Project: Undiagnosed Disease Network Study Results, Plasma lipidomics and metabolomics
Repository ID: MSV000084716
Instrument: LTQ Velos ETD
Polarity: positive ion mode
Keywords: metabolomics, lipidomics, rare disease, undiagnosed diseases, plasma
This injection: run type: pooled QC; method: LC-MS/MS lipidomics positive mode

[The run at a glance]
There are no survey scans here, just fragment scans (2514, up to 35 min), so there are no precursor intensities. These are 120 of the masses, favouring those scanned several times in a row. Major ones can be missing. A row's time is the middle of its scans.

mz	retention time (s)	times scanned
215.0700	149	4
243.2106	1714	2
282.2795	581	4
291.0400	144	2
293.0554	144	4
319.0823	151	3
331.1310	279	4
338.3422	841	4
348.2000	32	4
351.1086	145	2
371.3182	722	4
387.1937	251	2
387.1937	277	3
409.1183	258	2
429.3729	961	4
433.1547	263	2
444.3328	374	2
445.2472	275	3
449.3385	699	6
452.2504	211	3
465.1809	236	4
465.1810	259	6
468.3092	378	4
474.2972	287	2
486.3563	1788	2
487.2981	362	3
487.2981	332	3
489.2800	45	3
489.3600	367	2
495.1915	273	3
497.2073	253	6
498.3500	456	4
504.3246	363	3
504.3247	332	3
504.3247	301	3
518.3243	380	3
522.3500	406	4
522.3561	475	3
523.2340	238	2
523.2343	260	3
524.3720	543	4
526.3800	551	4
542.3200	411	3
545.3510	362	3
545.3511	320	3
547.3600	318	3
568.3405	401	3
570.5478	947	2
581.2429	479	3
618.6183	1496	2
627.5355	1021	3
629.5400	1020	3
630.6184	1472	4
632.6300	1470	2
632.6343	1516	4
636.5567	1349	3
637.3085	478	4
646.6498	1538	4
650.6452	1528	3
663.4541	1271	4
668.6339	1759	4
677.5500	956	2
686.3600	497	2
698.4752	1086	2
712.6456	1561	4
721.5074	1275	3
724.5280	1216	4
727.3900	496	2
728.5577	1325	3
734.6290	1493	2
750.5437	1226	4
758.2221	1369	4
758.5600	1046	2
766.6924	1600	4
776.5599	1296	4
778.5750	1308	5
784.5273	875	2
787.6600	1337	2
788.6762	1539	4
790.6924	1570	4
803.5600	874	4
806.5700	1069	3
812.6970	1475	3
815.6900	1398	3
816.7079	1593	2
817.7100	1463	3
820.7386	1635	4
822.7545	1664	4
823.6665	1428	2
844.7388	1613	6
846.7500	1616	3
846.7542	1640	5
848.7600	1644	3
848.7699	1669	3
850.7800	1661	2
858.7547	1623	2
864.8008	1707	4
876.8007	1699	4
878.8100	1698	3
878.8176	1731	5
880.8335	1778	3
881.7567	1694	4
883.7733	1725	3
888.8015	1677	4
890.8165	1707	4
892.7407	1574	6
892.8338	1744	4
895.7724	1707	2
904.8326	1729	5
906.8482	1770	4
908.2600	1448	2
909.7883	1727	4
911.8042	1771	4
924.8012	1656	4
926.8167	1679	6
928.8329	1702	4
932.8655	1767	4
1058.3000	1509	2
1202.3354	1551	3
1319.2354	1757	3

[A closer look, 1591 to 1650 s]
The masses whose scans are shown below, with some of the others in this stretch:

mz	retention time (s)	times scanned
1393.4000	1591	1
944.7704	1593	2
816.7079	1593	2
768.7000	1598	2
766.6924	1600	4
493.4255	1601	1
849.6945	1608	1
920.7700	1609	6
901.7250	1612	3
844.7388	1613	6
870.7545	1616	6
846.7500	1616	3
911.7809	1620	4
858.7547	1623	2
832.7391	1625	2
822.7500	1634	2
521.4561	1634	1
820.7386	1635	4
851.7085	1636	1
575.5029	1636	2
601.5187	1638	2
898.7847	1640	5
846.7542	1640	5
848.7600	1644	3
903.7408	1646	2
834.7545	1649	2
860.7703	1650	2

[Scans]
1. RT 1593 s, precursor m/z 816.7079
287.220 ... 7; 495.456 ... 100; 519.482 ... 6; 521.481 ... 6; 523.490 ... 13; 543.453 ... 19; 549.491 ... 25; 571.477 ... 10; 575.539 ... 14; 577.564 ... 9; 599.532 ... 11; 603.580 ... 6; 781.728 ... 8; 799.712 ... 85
Tentative composition C51H94NO6+.
Peaks: 575.539 = C38H71O3+; 549.491 = C35H65O4+; 523.490 = C37H63O+; 495.456 = C35H59O+

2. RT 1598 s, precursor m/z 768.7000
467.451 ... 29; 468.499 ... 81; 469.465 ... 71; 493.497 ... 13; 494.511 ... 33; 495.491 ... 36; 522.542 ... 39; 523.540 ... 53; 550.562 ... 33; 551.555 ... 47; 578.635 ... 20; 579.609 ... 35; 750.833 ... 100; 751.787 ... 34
Tentative composition C47H92NO6+. What was isolated is the M+2 isotope of that ion.

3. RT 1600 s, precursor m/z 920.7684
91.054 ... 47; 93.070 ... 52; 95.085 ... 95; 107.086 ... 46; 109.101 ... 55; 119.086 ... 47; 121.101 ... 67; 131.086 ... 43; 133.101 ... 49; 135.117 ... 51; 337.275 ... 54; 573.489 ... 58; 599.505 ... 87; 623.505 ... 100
Level 3: TG 56:8 | C59H98O6 | [M+NH4]+.
Peaks: 623.505 = C41H67O4+; 599.505 = C39H67O4+; 573.489 = C37H65O4+; 337.275 = C21H37O3+; 135.117 = C10H15+; 133.101 = C10H13+; 131.086 = C10H11+; 121.101 = C9H13+; 119.086 = C9H11+; 109.101 = C8H13+; 107.086 = C8H11+; 95.085 = C7H11+; 93.070 = C7H9+; 91.054 = C7H7+

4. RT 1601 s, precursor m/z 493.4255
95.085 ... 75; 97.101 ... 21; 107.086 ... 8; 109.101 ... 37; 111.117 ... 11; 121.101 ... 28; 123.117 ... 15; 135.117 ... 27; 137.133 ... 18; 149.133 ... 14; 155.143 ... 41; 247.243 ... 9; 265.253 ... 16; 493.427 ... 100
Composition C31H57O4+; not identified further. Class: Glycerolipids.
Peaks: 493.427 = C31H57O4+ (precursor); 265.253 = C18H33O+; 247.243 = C18H31+; 155.143 = C10H19O+; 149.133 = C11H17+; 137.133 = C10H17+; 135.117 = C10H15+; 123.117 = C9H15+; 121.101 = C9H13+; 111.117 = C8H15+; 109.101 = C8H13+; 107.086 = C8H11+; 97.101 = C7H13+; 95.085 = C7H11+

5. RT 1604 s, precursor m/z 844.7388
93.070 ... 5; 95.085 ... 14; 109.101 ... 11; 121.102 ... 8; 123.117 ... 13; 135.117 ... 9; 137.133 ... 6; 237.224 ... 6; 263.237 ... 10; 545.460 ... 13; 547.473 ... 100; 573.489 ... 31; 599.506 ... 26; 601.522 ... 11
Lipid: TG 50:4 (C53H94O6, [M+NH4]+). Only the total of carbons and double bonds is known.
Peaks: 601.522 = C39H69O4+; 599.506 = C39H67O4+; 573.489 = C37H65O4+; 547.473 = C35H63O4+; 545.460 = C35H61O4+; 263.237 = C18H31O+; 137.133 = C10H17+; 135.117 = C10H15+; 123.117 = C9H15+; 121.102 = C9H13+; 109.101 = C8H13+; 95.085 = C7H11+; 93.070 = C7H9+

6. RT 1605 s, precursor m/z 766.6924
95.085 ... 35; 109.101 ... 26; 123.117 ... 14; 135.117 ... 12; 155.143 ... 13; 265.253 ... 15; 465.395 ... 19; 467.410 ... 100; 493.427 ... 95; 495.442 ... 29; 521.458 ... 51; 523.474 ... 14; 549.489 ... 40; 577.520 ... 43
triacylglycerol; TG 44:1; C47H88O6; [M+NH4]+. Only the total of carbons and double bonds is known.
Peaks: 577.520 = C37H69O4+; 549.489 = C35H65O4+; 523.474 = C33H63O4+; 521.458 = C33H61O4+; 495.442 = C31H59O4+; 493.427 = C31H57O4+; 467.410 = C29H55O4+; 465.395 = C29H53O4+; 265.253 = C18H33O+; 155.143 = C10H19O+; 135.117 = C10H15+; 123.117 = C9H15+; 109.101 = C8H13+; 95.085 = C7H11+

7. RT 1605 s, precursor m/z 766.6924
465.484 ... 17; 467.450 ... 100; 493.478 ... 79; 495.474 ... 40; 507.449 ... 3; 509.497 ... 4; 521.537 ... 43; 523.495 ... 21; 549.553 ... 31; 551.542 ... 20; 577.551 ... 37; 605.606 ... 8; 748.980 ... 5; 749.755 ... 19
Composition C47H92NO6+; not identified further. This scan alone may not settle the call.

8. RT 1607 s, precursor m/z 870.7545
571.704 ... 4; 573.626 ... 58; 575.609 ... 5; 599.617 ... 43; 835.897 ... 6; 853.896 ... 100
Composition C55H100NO6+; not identified further. This scan alone may not settle the call.

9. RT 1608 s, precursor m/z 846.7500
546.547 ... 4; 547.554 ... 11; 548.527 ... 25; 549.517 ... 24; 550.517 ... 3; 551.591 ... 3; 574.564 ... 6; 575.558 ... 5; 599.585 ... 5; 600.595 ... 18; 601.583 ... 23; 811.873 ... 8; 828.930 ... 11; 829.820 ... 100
Tentative composition C53H98NO6+. What was isolated is the M+2 isotope of that ion.

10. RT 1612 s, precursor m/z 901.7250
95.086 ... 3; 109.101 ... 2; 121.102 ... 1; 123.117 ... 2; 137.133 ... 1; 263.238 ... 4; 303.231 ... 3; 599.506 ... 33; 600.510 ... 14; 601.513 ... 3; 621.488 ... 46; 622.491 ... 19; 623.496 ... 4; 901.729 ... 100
Tentative composition C57H98NaO6+.
Peaks: 901.729 = C57H98NaO6+ (precursor); 599.506 = C39H67O4+; 303.231 = C18H32NaO2+; 263.238 = C18H31O+; 123.117 = C9H15+; 109.101 = C8H13+; 95.086 = C7H11+

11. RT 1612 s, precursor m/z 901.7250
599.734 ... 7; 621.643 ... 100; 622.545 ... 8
Composition C57H98NaO6+; not identified further. This scan alone may not settle the call.

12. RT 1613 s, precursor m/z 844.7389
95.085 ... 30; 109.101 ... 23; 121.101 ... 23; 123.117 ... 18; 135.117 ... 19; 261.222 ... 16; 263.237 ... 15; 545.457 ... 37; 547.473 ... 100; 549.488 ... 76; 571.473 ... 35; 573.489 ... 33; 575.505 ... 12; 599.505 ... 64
[M+NH4]+ of TG 50:4, C53H94O6 (rule-based lipid annotation). Only the total of carbons and double bonds is known.
Peaks: 599.505 = C39H67O4+; 575.505 = C37H67O4+; 573.489 = C37H65O4+; 571.473 = C37H63O4+; 549.488 = C35H65O4+; 547.473 = C35H63O4+; 545.457 = C35H61O4+; 263.237 = C18H31O+; 261.222 = C18H29O+; 135.117 = C10H15+; 123.117 = C9H15+; 121.101 = C9H13+; 109.101 = C8H13+; 95.085 = C7H11+

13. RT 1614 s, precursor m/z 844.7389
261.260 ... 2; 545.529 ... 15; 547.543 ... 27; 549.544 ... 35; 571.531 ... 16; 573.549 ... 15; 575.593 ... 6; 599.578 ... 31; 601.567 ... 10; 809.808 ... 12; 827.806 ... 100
Tentative composition C53H98NO6+.

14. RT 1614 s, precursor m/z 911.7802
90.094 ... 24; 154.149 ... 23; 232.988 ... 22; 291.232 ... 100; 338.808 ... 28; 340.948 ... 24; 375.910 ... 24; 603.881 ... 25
Tentative composition C57H103N2O6+. Another ion of the same compound would help confirm this.

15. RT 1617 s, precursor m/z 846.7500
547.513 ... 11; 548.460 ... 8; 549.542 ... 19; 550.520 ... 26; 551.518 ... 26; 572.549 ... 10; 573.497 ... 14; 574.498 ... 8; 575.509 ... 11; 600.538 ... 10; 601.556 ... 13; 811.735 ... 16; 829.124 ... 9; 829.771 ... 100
Tentative composition C53H98NO6+. What was isolated is the M+2 isotope of that ion.

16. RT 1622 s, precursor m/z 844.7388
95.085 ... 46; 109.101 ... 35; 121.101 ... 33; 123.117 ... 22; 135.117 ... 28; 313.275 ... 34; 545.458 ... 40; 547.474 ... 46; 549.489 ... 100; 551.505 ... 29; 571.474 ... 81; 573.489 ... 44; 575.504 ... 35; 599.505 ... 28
[M+NH4]+ of TG 50:4, C53H94O6 (rule-based lipid annotation).
Peaks: 599.505 = C39H67O4+; 575.504 = C37H67O4+; 573.489 = C37H65O4+; 571.474 = C37H63O4+; 551.505 = C35H67O4+; 549.489 = C35H65O4+; 547.474 = C35H63O4+; 545.458 = C35H61O4+; 313.275 = C19H37O3+; 135.117 = C10H15+; 123.117 = C9H15+; 121.101 = C9H13+; 109.101 = C8H13+; 95.085 = C7H11+

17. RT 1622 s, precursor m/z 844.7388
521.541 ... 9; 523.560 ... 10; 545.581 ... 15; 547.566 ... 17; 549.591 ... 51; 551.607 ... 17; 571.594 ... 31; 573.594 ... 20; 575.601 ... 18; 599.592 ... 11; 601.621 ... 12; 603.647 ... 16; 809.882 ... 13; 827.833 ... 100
Tentative composition C53H98NO6+.

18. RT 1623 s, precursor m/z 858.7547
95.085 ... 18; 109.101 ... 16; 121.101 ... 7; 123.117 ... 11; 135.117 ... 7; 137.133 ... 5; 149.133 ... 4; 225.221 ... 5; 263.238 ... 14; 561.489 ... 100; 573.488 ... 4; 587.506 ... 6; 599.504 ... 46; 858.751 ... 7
[M+NH4]+ of TG 51:4, C54H96O6 (rule-based lipid annotation). Sum composition; the individual chains are not resolved.
Peaks: 858.751 = C54H100NO6+ (precursor); 599.504 = C39H67O4+; 587.506 = C38H67O4+; 573.488 = C37H65O4+; 561.489 = C36H65O4+; 263.238 = C18H31O+; 225.221 = C15H29O+; 149.133 = C11H17+; 137.133 = C10H17+; 135.117 = C10H15+; 123.117 = C9H15+; 121.101 = C9H13+; 109.101 = C8H13+; 95.085 = C7H11+

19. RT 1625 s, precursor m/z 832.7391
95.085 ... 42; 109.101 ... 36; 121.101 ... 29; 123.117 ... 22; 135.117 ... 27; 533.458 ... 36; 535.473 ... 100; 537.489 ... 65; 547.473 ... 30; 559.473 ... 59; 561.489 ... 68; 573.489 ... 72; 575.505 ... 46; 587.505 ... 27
[M+NH4]+ of TG 49:3, C52H94O6 (rule-based lipid annotation).
Peaks: 587.505 = C38H67O4+; 575.505 = C37H67O4+; 573.489 = C37H65O4+; 561.489 = C36H65O4+; 559.473 = C36H63O4+; 547.473 = C35H63O4+; 537.489 = C34H65O4+; 535.473 = C34H63O4+; 533.458 = C34H61O4+; 135.117 = C10H15+; 123.117 = C9H15+; 121.101 = C9H13+; 109.101 = C8H13+; 95.085 = C7H11+

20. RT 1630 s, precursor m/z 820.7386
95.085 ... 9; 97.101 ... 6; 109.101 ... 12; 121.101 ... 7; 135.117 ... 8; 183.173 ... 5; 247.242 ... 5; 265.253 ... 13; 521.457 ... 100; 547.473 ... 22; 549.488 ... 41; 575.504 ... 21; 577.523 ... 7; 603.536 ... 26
Lipid: TG 48:2 (C51H94O6, [M+NH4]+). Sum composition; the individual chains are not resolved.
Peaks: 603.536 = C39H71O4+; 575.504 = C37H67O4+; 549.488 = C35H65O4+; 547.473 = C35H63O4+; 521.457 = C33H61O4+; 265.253 = C18H33O+; 247.242 = C18H31+; 135.117 = C10H15+; 121.101 = C9H13+; 109.101 = C8H13+; 97.101 = C7H13+; 95.085 = C7H11+

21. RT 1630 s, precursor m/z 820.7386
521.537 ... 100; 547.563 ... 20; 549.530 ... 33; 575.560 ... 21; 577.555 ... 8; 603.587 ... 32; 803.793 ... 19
Tentative composition C51H98NO6+.

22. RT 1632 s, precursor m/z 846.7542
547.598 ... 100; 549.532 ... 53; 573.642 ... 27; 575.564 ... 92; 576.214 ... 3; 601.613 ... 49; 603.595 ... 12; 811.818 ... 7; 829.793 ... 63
Tentative composition C53H100NO6+.

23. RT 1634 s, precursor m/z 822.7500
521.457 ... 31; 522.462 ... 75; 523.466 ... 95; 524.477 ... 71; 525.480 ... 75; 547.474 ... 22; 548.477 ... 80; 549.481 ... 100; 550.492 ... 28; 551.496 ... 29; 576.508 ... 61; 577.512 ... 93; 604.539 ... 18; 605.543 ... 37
Tentative composition C51H100NO6+. This scan alone may not settle the call.

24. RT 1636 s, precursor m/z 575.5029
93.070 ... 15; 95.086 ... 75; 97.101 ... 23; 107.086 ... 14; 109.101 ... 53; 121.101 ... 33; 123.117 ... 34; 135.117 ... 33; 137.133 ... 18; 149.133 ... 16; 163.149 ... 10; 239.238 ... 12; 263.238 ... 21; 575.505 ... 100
Composition C37H67O4+; not identified further.
Peaks: 575.505 = C37H67O4+ (precursor); 263.238 = C18H31O+; 239.238 = C16H31O+; 163.149 = C12H19+; 149.133 = C11H17+; 137.133 = C10H17+; 135.117 = C10H15+; 123.117 = C9H15+; 121.101 = C9H13+; 109.101 = C8H13+; 107.086 = C8H11+; 97.101 = C7H13+; 95.086 = C7H11+; 93.070 = C7H9+

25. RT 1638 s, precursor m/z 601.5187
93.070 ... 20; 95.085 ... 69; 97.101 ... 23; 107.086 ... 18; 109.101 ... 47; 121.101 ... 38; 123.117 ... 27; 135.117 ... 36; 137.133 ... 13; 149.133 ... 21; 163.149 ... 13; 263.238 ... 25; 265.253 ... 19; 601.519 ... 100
Tentative composition C39H69O4+.
Peaks: 601.519 = C39H69O4+ (precursor); 265.253 = C18H33O+; 263.238 = C18H31O+; 163.149 = C12H19+; 149.133 = C11H17+; 137.133 = C10H17+; 135.117 = C10H15+; 123.117 = C9H15+; 121.101 = C9H13+; 109.101 = C8H13+; 107.086 = C8H11+; 97.101 = C7H13+; 95.085 = C7H11+; 93.070 = C7H9+

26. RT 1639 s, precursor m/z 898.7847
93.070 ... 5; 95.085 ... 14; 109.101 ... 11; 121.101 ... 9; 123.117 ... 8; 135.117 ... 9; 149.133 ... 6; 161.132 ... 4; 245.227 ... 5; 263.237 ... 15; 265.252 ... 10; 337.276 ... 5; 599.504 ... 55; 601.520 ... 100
Lipid: TG 54:5 (C57H100O6, [M+NH4]+).
Peaks: 601.520 = C39H69O4+; 599.504 = C39H67O4+; 337.276 = C21H37O3+; 265.252 = C18H33O+; 263.237 = C18H31O+; 245.227 = C18H29+; 161.132 = C12H17+; 149.133 = C11H17+; 135.117 = C10H15+; 123.117 = C9H15+; 121.101 = C9H13+; 109.101 = C8H13+; 95.085 = C7H11+; 93.070 = C7H9+

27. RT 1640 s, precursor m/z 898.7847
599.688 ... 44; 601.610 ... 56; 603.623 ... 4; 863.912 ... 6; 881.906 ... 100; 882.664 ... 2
Composition C57H104NO6+; not identified further. This scan alone may not settle the call. Much of the strong signal is not assigned to this ion.

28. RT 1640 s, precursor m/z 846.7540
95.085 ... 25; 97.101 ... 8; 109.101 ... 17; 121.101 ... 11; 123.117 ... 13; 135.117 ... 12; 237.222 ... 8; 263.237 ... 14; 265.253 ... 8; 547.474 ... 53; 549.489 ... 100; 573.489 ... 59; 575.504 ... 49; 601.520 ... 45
Level 3: TG 50:3 | C53H96O6 | [M+NH4]+.
Peaks: 601.520 = C39H69O4+; 575.504 = C37H67O4+; 573.489 = C37H65O4+; 549.489 = C35H65O4+; 547.474 = C35H63O4+; 265.253 = C18H33O+; 263.237 = C18H31O+; 237.222 = C16H29O+; 135.117 = C10H15+; 123.117 = C9H15+; 121.101 = C9H13+; 109.101 = C8H13+; 97.101 = C7H13+; 95.085 = C7H11+

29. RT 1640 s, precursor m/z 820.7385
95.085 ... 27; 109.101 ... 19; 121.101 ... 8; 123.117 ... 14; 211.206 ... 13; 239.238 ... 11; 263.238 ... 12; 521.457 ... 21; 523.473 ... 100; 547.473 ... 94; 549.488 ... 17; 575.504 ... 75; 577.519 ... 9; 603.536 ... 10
Lipid: TG 48:2 (C51H94O6, [M+NH4]+).
Peaks: 603.536 = C39H71O4+; 577.519 = C37H69O4+; 575.504 = C37H67O4+; 549.488 = C35H65O4+; 547.473 = C35H63O4+; 523.473 = C33H63O4+; 521.457 = C33H61O4+; 263.238 = C18H31O+; 239.238 = C16H31O+; 211.206 = C14H27O+; 123.117 = C9H15+; 121.101 = C9H13+; 109.101 = C8H13+; 95.085 = C7H11+

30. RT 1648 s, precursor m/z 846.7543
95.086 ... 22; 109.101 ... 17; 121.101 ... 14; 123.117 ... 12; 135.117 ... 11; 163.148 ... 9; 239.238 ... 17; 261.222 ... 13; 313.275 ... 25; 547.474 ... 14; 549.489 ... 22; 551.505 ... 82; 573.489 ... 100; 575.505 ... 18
Level 3: TG 50:3 | C53H96O6 | [M+NH4]+.
Peaks: 575.505 = C37H67O4+; 573.489 = C37H65O4+; 551.505 = C35H67O4+; 549.489 = C35H65O4+; 547.474 = C35H63O4+; 313.275 = C19H37O3+; 261.222 = C18H29O+; 239.238 = C16H31O+; 163.148 = C12H19+; 135.117 = C10H15+; 123.117 = C9H15+; 121.101 = C9H13+; 109.101 = C8H13+; 95.086 = C7H11+

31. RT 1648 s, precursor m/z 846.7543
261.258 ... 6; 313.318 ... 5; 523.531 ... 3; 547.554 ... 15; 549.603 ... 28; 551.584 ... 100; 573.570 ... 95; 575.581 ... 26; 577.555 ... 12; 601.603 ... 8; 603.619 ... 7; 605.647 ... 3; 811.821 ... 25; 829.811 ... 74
Composition C53H100NO6+; not identified further. This scan alone may not settle the call.

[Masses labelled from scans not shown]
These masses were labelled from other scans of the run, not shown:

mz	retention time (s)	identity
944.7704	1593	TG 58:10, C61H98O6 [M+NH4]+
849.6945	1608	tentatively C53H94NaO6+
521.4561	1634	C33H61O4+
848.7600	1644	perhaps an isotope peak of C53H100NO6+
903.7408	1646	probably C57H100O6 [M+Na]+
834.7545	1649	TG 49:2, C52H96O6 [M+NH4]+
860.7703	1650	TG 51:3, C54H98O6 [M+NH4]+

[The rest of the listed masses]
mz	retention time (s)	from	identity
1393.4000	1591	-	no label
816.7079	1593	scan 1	tentatively C51H94NO6+
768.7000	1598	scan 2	perhaps an isotope peak of C47H92NO6+
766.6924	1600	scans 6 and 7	TG 44:1, C47H88O6 [M+NH4]+
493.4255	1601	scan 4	C31H57O4+
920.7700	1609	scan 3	TG 56:8, C59H98O6 [M+NH4]+
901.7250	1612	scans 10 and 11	tentatively C57H98NaO6+
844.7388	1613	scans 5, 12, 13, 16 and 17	TG 50:4, C53H94O6 [M+NH4]+
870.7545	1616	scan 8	probably C55H100NO6+
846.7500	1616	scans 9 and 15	perhaps an isotope peak of C53H98NO6+
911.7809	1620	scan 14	tentatively C57H103N2O6+
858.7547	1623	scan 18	TG 51:4, C54H96O6 [M+NH4]+
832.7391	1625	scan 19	TG 49:3, C52H94O6 [M+NH4]+
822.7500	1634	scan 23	tentatively C51H100NO6+
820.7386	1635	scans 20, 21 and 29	TG 48:2, C51H94O6 [M+NH4]+
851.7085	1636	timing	probably [M+Na]+ of the molecule that gives 846.7542 (TG 50:3)
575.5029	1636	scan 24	C37H67O4+
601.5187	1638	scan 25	tentatively C39H69O4+
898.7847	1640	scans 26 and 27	TG 54:5, C57H100O6 [M+NH4]+
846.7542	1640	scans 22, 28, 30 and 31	TG 50:3, C53H96O6 [M+NH4]+

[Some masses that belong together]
- At 1640 s, 2 masses probably come from one molecule, TG 50:3 (C53H96O6): 846.7542 [M+NH4]+ and 851.7085 [M+Na]+.